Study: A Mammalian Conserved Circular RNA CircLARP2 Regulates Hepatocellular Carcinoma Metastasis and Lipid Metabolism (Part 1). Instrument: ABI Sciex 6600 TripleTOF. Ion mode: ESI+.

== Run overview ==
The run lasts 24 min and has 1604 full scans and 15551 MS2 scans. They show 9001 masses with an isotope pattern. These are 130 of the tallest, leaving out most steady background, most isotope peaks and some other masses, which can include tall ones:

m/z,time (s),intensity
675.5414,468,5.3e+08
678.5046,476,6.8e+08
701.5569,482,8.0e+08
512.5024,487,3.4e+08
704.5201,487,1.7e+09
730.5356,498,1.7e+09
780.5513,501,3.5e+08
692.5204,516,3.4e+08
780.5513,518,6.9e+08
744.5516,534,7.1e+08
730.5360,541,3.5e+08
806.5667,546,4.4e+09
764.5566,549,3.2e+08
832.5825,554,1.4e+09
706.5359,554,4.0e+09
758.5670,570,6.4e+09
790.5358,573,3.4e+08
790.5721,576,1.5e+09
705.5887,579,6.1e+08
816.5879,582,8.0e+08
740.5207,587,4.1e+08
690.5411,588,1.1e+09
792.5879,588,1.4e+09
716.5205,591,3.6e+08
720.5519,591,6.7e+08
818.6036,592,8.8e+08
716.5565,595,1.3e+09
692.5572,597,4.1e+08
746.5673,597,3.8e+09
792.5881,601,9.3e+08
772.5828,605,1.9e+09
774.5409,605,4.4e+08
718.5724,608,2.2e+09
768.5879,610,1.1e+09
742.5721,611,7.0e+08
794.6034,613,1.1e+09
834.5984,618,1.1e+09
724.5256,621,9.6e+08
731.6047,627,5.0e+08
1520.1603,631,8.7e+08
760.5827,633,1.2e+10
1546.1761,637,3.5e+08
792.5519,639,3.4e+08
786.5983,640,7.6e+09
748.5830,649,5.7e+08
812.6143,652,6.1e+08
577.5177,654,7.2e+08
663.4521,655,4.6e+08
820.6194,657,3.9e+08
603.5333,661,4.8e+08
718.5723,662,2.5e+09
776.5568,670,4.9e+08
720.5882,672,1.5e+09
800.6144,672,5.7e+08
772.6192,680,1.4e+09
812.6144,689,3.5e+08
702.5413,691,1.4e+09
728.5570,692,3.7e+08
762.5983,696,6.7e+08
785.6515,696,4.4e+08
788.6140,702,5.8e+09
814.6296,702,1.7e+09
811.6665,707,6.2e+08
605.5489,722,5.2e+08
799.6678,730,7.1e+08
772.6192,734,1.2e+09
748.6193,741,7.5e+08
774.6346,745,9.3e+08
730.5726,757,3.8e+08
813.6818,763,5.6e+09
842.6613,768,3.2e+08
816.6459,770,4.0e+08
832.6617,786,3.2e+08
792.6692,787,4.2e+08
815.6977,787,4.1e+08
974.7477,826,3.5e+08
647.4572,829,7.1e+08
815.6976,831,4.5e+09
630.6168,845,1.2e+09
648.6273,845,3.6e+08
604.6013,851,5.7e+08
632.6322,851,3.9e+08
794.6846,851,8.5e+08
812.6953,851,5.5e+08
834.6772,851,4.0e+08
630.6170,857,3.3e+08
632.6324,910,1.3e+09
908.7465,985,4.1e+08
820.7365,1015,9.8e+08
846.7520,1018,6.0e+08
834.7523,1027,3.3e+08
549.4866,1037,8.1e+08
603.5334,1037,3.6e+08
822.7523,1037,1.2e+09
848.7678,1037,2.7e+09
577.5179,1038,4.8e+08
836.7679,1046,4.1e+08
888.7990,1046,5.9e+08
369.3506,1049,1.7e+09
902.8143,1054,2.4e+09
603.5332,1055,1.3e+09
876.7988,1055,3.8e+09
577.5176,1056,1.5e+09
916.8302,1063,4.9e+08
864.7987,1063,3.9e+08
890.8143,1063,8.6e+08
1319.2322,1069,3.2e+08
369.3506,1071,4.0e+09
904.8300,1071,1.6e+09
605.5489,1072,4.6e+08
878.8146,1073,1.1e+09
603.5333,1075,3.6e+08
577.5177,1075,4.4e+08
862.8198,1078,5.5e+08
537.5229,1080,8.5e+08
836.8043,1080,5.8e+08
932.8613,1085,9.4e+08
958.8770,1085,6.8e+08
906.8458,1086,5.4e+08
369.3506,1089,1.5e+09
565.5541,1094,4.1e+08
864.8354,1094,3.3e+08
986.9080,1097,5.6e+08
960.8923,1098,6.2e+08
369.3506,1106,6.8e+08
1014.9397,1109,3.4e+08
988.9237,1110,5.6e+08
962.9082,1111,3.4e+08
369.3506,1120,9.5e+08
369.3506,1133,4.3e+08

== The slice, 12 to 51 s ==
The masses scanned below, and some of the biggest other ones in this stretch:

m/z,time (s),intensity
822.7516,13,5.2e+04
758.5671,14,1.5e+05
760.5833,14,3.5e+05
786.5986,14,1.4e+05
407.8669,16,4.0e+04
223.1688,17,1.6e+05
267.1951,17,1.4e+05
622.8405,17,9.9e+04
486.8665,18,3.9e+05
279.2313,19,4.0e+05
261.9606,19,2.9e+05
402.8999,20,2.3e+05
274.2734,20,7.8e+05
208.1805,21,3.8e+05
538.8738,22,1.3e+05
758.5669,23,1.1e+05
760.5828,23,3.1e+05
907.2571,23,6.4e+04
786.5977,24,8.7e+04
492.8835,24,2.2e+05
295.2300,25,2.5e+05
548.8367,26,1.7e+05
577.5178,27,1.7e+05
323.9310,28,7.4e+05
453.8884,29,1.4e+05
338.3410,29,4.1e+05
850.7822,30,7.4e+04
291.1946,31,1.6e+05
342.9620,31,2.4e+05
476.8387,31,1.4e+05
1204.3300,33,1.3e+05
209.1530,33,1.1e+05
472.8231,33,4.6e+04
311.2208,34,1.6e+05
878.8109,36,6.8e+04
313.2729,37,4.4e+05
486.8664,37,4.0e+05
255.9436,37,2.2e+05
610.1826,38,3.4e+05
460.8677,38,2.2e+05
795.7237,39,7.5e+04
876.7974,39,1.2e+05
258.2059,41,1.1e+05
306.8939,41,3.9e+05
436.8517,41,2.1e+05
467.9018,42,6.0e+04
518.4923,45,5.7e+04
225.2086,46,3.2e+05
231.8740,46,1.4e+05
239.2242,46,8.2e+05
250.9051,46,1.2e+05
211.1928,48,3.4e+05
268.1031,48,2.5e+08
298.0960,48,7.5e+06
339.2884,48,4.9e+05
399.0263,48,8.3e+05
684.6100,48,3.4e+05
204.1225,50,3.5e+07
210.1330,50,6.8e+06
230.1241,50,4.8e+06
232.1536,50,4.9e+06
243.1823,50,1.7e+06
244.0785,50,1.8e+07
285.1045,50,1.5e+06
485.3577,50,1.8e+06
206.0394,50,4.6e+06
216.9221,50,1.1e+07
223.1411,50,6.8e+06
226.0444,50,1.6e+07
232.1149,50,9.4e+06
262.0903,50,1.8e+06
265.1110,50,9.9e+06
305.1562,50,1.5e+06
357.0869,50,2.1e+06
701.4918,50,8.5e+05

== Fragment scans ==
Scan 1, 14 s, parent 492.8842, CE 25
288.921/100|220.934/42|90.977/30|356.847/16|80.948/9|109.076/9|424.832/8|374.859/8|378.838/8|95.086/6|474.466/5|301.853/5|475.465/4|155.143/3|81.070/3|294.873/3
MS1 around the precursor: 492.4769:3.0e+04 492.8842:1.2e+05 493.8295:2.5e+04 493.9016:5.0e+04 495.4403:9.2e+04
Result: Likely inorganic or metal-containing ion.

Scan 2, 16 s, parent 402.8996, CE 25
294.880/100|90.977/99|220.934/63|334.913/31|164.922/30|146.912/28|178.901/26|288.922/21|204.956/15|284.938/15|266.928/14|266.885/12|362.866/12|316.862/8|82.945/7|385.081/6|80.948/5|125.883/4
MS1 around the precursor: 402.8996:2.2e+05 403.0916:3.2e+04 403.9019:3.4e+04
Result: Likely inorganic or metal-containing ion.

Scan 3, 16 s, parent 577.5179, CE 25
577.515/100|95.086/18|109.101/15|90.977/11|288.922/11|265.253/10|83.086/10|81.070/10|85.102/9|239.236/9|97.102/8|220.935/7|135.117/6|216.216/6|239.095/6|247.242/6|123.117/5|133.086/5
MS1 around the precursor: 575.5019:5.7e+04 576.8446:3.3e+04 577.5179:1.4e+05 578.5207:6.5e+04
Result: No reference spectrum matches. Formula: undetermined. By mass alone: 135.117 C10H15+, 133.086 C6H13O3+, 123.117 C9H15+, 109.101 C8H13+, 95.086 C7H11+, 85.102 C6H13+, 83.086 C6H11+, 81.070 C6H9+. Often a marker: 133.086 (polyethylene glycol unit); isomers are possible.

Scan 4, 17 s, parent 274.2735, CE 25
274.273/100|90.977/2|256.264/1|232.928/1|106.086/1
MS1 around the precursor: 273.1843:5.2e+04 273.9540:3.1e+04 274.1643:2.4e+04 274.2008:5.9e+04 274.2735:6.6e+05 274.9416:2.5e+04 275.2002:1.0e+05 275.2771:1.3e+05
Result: Ion formula C16H36NO2+; adduct and structure open.

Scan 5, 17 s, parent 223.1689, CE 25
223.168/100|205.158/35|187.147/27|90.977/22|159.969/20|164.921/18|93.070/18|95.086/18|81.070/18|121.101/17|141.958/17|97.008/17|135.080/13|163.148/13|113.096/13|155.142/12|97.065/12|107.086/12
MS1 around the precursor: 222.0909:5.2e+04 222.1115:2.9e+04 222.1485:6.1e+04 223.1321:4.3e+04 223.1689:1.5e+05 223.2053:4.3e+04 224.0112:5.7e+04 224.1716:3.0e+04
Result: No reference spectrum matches. Formula: undetermined. Losses from the precursor: H2O to 205.158, 2 H2O to 187.147, C2H4O2 to 163.148. By mass alone: 163.148 C12H19+, 135.080 C9H11O+, 121.101 C9H13+, 113.096 C7H13O+, 107.086 C8H11+, 97.065 C6H9O+, 95.086 C7H11+, 93.070 C7H9+, 81.070 C6H9+.

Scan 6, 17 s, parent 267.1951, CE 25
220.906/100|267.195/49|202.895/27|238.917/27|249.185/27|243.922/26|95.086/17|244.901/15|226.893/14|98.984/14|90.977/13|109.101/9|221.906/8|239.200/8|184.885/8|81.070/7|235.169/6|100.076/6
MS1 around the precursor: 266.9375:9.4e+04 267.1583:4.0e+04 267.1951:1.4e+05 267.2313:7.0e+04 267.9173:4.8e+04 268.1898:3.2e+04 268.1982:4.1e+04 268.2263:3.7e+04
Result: Best ion formula, uncertain: C16H27O3+. Another ion of the same compound would help confirm this. Much of the strong signal is not assigned to this ion. The spectrum may be mixed.

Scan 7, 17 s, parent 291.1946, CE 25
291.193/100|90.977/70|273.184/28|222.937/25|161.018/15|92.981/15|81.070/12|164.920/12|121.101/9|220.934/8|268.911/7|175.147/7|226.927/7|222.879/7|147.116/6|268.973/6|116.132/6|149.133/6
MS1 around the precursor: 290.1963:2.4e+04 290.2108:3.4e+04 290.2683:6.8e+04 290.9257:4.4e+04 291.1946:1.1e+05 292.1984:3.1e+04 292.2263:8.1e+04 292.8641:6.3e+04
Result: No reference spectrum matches. Formula: undetermined. By mass alone: 149.133 C11H17+, 147.116 C11H15+, 121.101 C9H13+, 81.070 C6H9+.

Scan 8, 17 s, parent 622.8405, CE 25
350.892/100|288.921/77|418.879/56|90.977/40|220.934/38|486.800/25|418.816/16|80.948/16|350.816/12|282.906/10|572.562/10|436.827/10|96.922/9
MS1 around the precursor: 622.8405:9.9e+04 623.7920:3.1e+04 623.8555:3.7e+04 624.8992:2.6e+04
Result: Likely inorganic or metal-containing ion.

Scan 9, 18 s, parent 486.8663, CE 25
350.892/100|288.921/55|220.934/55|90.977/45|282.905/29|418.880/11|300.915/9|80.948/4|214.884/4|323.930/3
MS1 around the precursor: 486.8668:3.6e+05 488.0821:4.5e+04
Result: Likely inorganic or metal-containing ion.

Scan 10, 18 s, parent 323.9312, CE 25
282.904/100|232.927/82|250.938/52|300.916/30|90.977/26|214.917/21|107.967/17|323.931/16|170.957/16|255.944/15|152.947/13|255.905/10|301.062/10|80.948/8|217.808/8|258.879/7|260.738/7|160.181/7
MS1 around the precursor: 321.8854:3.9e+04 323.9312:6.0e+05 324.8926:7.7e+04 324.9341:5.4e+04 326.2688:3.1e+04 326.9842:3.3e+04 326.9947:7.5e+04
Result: Likely inorganic or metal-containing ion.

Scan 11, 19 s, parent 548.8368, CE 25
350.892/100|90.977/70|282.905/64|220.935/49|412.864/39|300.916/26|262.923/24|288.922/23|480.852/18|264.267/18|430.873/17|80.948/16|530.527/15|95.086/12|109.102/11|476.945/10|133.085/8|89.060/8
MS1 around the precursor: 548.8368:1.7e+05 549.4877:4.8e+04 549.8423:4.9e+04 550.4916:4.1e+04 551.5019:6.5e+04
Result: Likely inorganic or metal-containing ion.

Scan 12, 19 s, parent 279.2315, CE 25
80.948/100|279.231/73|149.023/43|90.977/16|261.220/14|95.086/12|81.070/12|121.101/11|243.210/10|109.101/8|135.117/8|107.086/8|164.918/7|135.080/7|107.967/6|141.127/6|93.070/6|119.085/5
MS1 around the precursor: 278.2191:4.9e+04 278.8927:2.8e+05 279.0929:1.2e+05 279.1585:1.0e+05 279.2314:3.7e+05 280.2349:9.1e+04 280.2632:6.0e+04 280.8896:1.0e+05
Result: Ion formula C18H31O2+; adduct and structure open. The spectrum may be mixed.

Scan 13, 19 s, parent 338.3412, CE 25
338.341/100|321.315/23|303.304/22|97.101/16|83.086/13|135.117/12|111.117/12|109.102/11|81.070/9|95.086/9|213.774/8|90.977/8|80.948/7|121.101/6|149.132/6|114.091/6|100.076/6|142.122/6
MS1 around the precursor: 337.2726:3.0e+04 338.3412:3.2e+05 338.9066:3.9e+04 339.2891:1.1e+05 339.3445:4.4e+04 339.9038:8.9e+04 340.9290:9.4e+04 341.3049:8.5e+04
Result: Ion C22H44NO+, likely [M+H]+ of C22H43NO; structure open. Class: Fatty Acyls.
Annotated peaks:
- 81.070 = C6H9+
- 83.086 = C6H11+
- 95.086 = C7H11+
- 97.101 = C7H13+
- 100.076 = C5H10NO+
- 109.102 = C8H13+
- 111.117 = C8H15+
- 114.091 = C6H12NO+
- 121.101 = C9H13+
- 135.117 = C10H15+
- 142.122 = C8H16NO+
- 149.132 = C11H17+
- 303.304 = C22H39+ (H2O + NH3 lost)
- 321.315 = C22H41O+ (NH3 lost)
- 338.341 = precursor

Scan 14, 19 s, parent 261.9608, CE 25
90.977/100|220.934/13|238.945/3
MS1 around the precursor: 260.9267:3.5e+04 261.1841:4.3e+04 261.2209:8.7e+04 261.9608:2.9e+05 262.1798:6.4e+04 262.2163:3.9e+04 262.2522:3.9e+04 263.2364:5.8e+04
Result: Likely inorganic or metal-containing ion.

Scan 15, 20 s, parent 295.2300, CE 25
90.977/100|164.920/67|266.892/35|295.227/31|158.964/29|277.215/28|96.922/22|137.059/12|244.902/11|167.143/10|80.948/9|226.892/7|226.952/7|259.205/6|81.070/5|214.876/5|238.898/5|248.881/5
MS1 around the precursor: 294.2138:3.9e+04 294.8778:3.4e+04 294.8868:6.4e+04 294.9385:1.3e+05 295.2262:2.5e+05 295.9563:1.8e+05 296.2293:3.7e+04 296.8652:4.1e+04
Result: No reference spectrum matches. Formula: undetermined. By mass alone: 81.070 C6H9+.

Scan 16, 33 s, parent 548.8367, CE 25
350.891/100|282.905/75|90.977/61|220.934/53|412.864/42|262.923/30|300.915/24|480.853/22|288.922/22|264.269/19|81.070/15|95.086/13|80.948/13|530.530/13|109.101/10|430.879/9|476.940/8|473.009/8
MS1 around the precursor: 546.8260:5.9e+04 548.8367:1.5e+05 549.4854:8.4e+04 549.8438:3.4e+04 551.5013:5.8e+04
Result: Likely inorganic or metal-containing ion.

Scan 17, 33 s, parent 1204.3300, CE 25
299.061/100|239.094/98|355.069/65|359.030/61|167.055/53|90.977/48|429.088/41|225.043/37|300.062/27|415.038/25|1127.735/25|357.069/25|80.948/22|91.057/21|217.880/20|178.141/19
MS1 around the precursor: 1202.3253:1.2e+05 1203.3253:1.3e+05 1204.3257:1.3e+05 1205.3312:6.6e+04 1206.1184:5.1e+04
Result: Likely siloxane background ion.

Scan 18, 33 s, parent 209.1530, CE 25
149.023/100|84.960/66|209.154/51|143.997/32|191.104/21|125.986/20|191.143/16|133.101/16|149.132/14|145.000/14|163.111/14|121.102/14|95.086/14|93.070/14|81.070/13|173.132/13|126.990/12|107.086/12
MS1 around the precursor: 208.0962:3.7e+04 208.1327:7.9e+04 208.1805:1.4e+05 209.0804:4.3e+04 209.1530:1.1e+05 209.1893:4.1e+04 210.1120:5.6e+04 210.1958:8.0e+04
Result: Ion formula C13H21O2+; adduct and structure open. The spectrum may be mixed.

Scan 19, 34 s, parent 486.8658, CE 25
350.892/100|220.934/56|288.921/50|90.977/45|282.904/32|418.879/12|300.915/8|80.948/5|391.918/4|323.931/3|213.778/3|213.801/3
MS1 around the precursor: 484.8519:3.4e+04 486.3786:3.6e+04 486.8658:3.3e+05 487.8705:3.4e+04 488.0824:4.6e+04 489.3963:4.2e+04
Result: Likely inorganic or metal-containing ion.

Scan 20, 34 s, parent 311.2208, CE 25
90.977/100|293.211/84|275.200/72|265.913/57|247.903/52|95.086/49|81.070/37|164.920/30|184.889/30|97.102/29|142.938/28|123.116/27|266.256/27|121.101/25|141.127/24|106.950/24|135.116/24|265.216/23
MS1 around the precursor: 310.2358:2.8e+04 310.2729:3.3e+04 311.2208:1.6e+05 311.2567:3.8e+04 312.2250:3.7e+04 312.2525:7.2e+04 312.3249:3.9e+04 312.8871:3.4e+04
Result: Ion formula C18H31O4+; adduct and structure open.
Annotated peaks:
- 81.070 = C6H9+
- 95.086 = C7H11+
- 97.102 = C7H13+
- 121.101 = C9H13+
- 123.116 = C9H15+
- 135.116 = C10H15+
- 141.127 = C9H17O+
- 265.216 = C17H29O2+ (CH2O2 lost)
- 275.200 = C18H27O2+ (2 H2O lost)
- 293.211 = C18H29O3+ (H2O lost)

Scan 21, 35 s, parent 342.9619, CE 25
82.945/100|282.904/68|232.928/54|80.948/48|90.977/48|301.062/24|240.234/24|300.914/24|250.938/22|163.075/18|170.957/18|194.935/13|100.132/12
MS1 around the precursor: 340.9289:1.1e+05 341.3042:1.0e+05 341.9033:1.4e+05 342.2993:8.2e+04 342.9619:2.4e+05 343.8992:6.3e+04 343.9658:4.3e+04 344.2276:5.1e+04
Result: Likely inorganic or metal-containing ion.

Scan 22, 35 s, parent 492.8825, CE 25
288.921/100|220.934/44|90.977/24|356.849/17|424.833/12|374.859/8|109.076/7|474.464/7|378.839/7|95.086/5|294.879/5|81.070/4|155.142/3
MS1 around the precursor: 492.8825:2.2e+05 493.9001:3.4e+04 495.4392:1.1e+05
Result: Likely inorganic or metal-containing ion.

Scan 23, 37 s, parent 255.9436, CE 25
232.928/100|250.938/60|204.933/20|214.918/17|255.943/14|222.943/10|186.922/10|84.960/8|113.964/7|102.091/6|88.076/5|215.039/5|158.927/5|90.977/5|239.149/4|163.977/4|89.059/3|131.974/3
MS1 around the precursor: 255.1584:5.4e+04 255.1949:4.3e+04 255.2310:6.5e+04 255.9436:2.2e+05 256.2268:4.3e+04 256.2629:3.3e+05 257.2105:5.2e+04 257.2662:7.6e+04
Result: Likely inorganic or metal-containing ion. The spectrum may be mixed.

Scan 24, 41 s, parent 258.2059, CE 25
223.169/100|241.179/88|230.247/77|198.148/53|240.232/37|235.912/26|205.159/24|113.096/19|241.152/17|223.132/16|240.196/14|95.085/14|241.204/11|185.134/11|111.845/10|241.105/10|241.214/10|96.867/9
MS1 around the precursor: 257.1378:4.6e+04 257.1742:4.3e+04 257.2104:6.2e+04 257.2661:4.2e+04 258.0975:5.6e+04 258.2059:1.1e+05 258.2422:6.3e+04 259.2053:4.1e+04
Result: Ion formula C14H28NO3+; adduct and structure open.
Annotated peaks:
- 95.085 = C7H11+
- 113.096 = C7H13O+
- 205.159 = C14H21O+ (2 H2O + NH3 lost)
- 223.169 = C14H23O2+ (H2O + NH3 lost)
- 240.196 = C14H26NO2+ (H2O lost)
- 241.179 = C14H25O3+ (NH3 lost)

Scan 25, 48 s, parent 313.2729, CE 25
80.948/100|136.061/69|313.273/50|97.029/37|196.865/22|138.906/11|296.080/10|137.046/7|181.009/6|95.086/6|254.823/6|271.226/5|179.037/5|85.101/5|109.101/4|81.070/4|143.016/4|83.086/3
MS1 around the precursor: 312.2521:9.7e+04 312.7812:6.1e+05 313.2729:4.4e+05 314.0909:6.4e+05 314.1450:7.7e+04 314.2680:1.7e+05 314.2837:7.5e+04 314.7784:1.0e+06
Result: Best ion formula, uncertain: C19H37O3+. A better scan would help confirm this. Much of the strong signal is not assigned to this ion. The spectrum may be mixed.

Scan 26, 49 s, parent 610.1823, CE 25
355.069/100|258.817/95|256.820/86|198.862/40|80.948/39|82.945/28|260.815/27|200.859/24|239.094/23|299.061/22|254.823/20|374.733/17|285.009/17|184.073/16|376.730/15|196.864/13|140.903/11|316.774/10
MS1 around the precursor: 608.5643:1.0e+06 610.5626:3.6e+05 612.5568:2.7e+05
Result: Likely siloxane background ion. A better scan would help confirm this.

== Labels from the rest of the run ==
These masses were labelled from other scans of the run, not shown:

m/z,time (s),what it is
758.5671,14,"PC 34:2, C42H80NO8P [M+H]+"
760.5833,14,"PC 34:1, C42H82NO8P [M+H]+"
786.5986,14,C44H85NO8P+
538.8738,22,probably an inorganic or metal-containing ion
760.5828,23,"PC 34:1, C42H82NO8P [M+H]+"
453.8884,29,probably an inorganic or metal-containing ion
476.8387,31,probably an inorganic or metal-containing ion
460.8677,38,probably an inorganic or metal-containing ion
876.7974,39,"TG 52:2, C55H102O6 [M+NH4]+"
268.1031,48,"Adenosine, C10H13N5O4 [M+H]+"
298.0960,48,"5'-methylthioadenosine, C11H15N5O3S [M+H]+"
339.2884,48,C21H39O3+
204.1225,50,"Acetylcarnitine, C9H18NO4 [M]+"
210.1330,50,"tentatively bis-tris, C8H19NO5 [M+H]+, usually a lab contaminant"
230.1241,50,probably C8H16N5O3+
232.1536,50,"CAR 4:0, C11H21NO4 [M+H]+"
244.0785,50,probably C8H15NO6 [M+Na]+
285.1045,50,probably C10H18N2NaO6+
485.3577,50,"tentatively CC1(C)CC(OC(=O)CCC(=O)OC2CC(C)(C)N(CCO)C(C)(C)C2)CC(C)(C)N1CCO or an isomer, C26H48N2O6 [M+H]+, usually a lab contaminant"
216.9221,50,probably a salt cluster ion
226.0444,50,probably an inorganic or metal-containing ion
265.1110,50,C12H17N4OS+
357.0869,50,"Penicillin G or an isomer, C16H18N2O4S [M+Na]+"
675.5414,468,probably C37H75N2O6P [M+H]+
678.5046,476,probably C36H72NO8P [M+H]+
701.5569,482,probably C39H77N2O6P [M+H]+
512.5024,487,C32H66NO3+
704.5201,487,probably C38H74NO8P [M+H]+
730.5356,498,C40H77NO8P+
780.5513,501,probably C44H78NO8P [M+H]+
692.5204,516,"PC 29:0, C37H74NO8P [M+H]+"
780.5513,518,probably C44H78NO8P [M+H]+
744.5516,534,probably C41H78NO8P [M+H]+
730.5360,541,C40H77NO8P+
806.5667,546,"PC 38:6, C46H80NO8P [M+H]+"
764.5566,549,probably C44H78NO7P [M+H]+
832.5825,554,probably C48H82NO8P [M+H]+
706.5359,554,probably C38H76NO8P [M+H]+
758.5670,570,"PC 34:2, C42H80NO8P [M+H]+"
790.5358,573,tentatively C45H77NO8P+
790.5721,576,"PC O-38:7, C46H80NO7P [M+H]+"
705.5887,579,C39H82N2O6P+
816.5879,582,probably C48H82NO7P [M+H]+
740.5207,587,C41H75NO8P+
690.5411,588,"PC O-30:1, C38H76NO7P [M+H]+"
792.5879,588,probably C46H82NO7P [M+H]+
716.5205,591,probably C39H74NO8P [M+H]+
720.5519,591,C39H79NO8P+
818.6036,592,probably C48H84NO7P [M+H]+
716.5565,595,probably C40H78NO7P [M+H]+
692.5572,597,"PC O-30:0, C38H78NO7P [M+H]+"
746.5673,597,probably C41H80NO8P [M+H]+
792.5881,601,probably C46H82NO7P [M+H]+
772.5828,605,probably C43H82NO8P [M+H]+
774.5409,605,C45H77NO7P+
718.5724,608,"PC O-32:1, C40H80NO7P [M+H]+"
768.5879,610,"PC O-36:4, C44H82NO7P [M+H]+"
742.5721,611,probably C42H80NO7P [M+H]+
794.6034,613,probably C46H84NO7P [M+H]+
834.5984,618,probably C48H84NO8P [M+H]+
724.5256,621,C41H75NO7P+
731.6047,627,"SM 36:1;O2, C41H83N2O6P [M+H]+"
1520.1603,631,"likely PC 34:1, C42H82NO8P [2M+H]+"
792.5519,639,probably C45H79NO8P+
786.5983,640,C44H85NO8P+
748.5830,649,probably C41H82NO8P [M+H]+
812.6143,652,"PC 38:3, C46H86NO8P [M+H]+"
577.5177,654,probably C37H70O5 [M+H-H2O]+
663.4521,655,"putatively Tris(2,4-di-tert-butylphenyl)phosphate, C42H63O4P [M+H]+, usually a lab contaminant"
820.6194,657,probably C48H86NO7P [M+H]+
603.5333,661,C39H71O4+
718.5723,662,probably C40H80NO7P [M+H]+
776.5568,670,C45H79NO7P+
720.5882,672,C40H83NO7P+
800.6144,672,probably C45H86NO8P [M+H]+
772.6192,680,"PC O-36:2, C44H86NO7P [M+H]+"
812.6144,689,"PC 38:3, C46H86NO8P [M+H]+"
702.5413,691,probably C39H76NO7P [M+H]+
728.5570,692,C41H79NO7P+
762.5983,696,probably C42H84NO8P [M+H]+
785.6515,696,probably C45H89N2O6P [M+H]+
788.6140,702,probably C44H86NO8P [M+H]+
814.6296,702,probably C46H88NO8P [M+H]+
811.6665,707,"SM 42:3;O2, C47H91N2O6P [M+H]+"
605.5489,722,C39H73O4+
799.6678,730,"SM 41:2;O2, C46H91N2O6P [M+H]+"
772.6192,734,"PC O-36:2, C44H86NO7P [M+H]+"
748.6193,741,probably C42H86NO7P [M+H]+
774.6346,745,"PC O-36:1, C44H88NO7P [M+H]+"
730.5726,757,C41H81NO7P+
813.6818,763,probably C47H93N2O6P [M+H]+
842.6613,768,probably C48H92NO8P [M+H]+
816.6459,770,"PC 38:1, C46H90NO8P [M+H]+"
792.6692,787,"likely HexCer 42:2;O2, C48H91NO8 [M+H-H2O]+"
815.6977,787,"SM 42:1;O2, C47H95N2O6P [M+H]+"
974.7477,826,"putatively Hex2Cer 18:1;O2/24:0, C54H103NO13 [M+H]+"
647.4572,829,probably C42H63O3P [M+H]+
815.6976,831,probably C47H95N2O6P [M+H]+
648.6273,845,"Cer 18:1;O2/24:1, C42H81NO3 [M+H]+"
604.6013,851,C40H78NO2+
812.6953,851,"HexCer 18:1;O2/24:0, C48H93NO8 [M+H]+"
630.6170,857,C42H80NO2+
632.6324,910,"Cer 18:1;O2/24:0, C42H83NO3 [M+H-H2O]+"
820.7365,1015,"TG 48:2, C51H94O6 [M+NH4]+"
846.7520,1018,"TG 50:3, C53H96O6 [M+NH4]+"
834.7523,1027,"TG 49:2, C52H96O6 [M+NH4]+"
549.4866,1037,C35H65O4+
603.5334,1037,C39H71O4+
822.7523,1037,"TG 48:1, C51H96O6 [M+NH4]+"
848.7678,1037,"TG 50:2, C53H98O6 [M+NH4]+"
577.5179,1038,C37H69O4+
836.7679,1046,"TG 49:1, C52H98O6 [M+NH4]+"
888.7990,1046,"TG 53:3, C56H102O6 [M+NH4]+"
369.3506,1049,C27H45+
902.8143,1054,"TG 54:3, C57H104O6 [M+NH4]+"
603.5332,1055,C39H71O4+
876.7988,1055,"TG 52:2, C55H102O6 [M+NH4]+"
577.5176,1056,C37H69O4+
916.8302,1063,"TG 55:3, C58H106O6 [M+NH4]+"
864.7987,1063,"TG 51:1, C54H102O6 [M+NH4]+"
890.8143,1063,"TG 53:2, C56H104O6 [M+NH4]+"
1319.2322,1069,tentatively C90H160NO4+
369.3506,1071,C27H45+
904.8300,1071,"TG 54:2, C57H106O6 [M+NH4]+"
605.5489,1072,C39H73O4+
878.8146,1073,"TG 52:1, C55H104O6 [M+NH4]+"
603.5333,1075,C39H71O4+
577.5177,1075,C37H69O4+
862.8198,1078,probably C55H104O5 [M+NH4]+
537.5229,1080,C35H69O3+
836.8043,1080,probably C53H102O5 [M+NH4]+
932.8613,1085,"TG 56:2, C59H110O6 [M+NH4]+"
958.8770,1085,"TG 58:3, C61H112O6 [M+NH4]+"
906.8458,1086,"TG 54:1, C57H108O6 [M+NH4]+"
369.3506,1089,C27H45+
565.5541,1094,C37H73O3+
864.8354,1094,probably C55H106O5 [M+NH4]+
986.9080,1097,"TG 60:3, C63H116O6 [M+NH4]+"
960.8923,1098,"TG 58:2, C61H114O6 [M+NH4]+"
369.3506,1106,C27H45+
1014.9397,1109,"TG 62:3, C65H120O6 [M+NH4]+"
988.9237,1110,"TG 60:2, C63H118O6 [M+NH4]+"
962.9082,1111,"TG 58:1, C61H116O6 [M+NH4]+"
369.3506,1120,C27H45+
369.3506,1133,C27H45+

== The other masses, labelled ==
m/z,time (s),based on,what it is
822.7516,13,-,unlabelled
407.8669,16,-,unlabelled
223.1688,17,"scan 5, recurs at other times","unlabelled (perhaps background, or a peak's tail)"
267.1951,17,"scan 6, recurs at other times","tentatively C16H27O3+ (the spectrum may be mixed) (perhaps background, or a peak's tail)"
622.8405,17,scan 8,probably an inorganic or metal-containing ion
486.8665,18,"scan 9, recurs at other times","probably an inorganic or metal-containing ion (perhaps background, or a peak's tail)"
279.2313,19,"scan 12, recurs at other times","probably C18H31O2+ (the spectrum may be mixed) (perhaps background, or a peak's tail)"
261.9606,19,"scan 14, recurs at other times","probably an inorganic or metal-containing ion (perhaps background, or a peak's tail)"
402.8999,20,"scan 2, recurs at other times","probably an inorganic or metal-containing ion (perhaps background, or a peak's tail)"
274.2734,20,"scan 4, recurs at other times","probably C16H36NO2+ (perhaps background, or a peak's tail)"
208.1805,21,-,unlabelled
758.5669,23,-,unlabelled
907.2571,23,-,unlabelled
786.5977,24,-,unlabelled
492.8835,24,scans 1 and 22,probably an inorganic or metal-containing ion
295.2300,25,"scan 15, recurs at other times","unlabelled (perhaps background, or a peak's tail)"
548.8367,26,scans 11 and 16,probably an inorganic or metal-containing ion
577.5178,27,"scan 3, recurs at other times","unlabelled (perhaps background, or a peak's tail)"
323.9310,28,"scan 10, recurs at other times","probably an inorganic or metal-containing ion (perhaps background, or a peak's tail)"
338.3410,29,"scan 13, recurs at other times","probably C22H43NO [M+H]+ (perhaps background, or a peak's tail)"
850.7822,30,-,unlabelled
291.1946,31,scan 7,unlabelled
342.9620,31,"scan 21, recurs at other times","probably an inorganic or metal-containing ion (perhaps background, or a peak's tail)"
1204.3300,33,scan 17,probably a siloxane background ion
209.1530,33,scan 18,probably C13H21O2+ (the spectrum may be mixed)
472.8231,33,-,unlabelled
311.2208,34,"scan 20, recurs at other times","C18H31O4+ (perhaps background, or a peak's tail)"
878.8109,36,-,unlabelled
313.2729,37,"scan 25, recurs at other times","tentatively C19H37O3+ (the spectrum may be mixed) (perhaps background, or a peak's tail)"
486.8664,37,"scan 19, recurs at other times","probably an inorganic or metal-containing ion (perhaps background, or a peak's tail)"
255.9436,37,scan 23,probably an inorganic or metal-containing ion
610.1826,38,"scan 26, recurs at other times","probably a siloxane background ion (perhaps background, or a peak's tail)"
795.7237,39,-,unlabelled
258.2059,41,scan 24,C14H28NO3+
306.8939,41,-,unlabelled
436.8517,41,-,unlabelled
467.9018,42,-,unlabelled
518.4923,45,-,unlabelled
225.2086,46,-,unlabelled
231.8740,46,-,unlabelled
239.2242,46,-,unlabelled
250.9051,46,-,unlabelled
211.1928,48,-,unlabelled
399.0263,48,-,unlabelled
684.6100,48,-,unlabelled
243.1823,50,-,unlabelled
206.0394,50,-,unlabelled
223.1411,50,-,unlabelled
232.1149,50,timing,"probably [M+Na]+ of the molecule that gives 210.1330 (tentatively bis-tris), usually a lab contaminant"
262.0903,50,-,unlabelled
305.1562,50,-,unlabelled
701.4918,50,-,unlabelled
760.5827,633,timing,probably [M+H]+ of the molecule that gives 1520.1603 (likely PC 34:1)
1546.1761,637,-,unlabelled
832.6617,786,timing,probably [M+Na]+ of the molecule that gives 792.6692 (likely HexCer 42:2;O2)
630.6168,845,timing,probably [M+H-H2O]+ of the molecule that gives 648.6273 (Cer 18:1;O2/24:1)
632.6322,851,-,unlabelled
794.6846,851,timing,probably [M+H-H2O]+ of the molecule that gives 812.6953 (HexCer 18:1;O2/24:0)
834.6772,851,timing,probably [M+Na]+ of the molecule that gives 812.6953 (HexCer 18:1;O2/24:0)
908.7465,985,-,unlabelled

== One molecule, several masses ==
- At 50 s, 2 masses probably come from one molecule, tentatively bis-tris (C8H19NO5), usually a lab contaminant: 210.1330 [M+H]+ and 232.1149 [M+Na]+.
- At 631 s, 2 masses probably come from one molecule, likely PC 34:1 (C42H82NO8P): 1520.1603 [2M+H]+ and 760.5827 [M+H]+.
- At 787 s, 2 masses probably come from one molecule, likely HexCer 42:2;O2 (C48H91NO8): 792.6692 [M+H-H2O]+ and 832.6617 [M+Na]+.
- At 845 s, 2 masses probably come from one molecule, Cer 18:1;O2/24:1 (C42H81NO3): 648.6273 [M+H]+ and 630.6168 [M+H-H2O]+.
- At 851 s, 3 masses probably come from one molecule, HexCer 18:1;O2/24:0 (C48H93NO8): 812.6953 [M+H]+, 834.6772 [M+Na]+ and 794.6846 [M+H-H2O]+.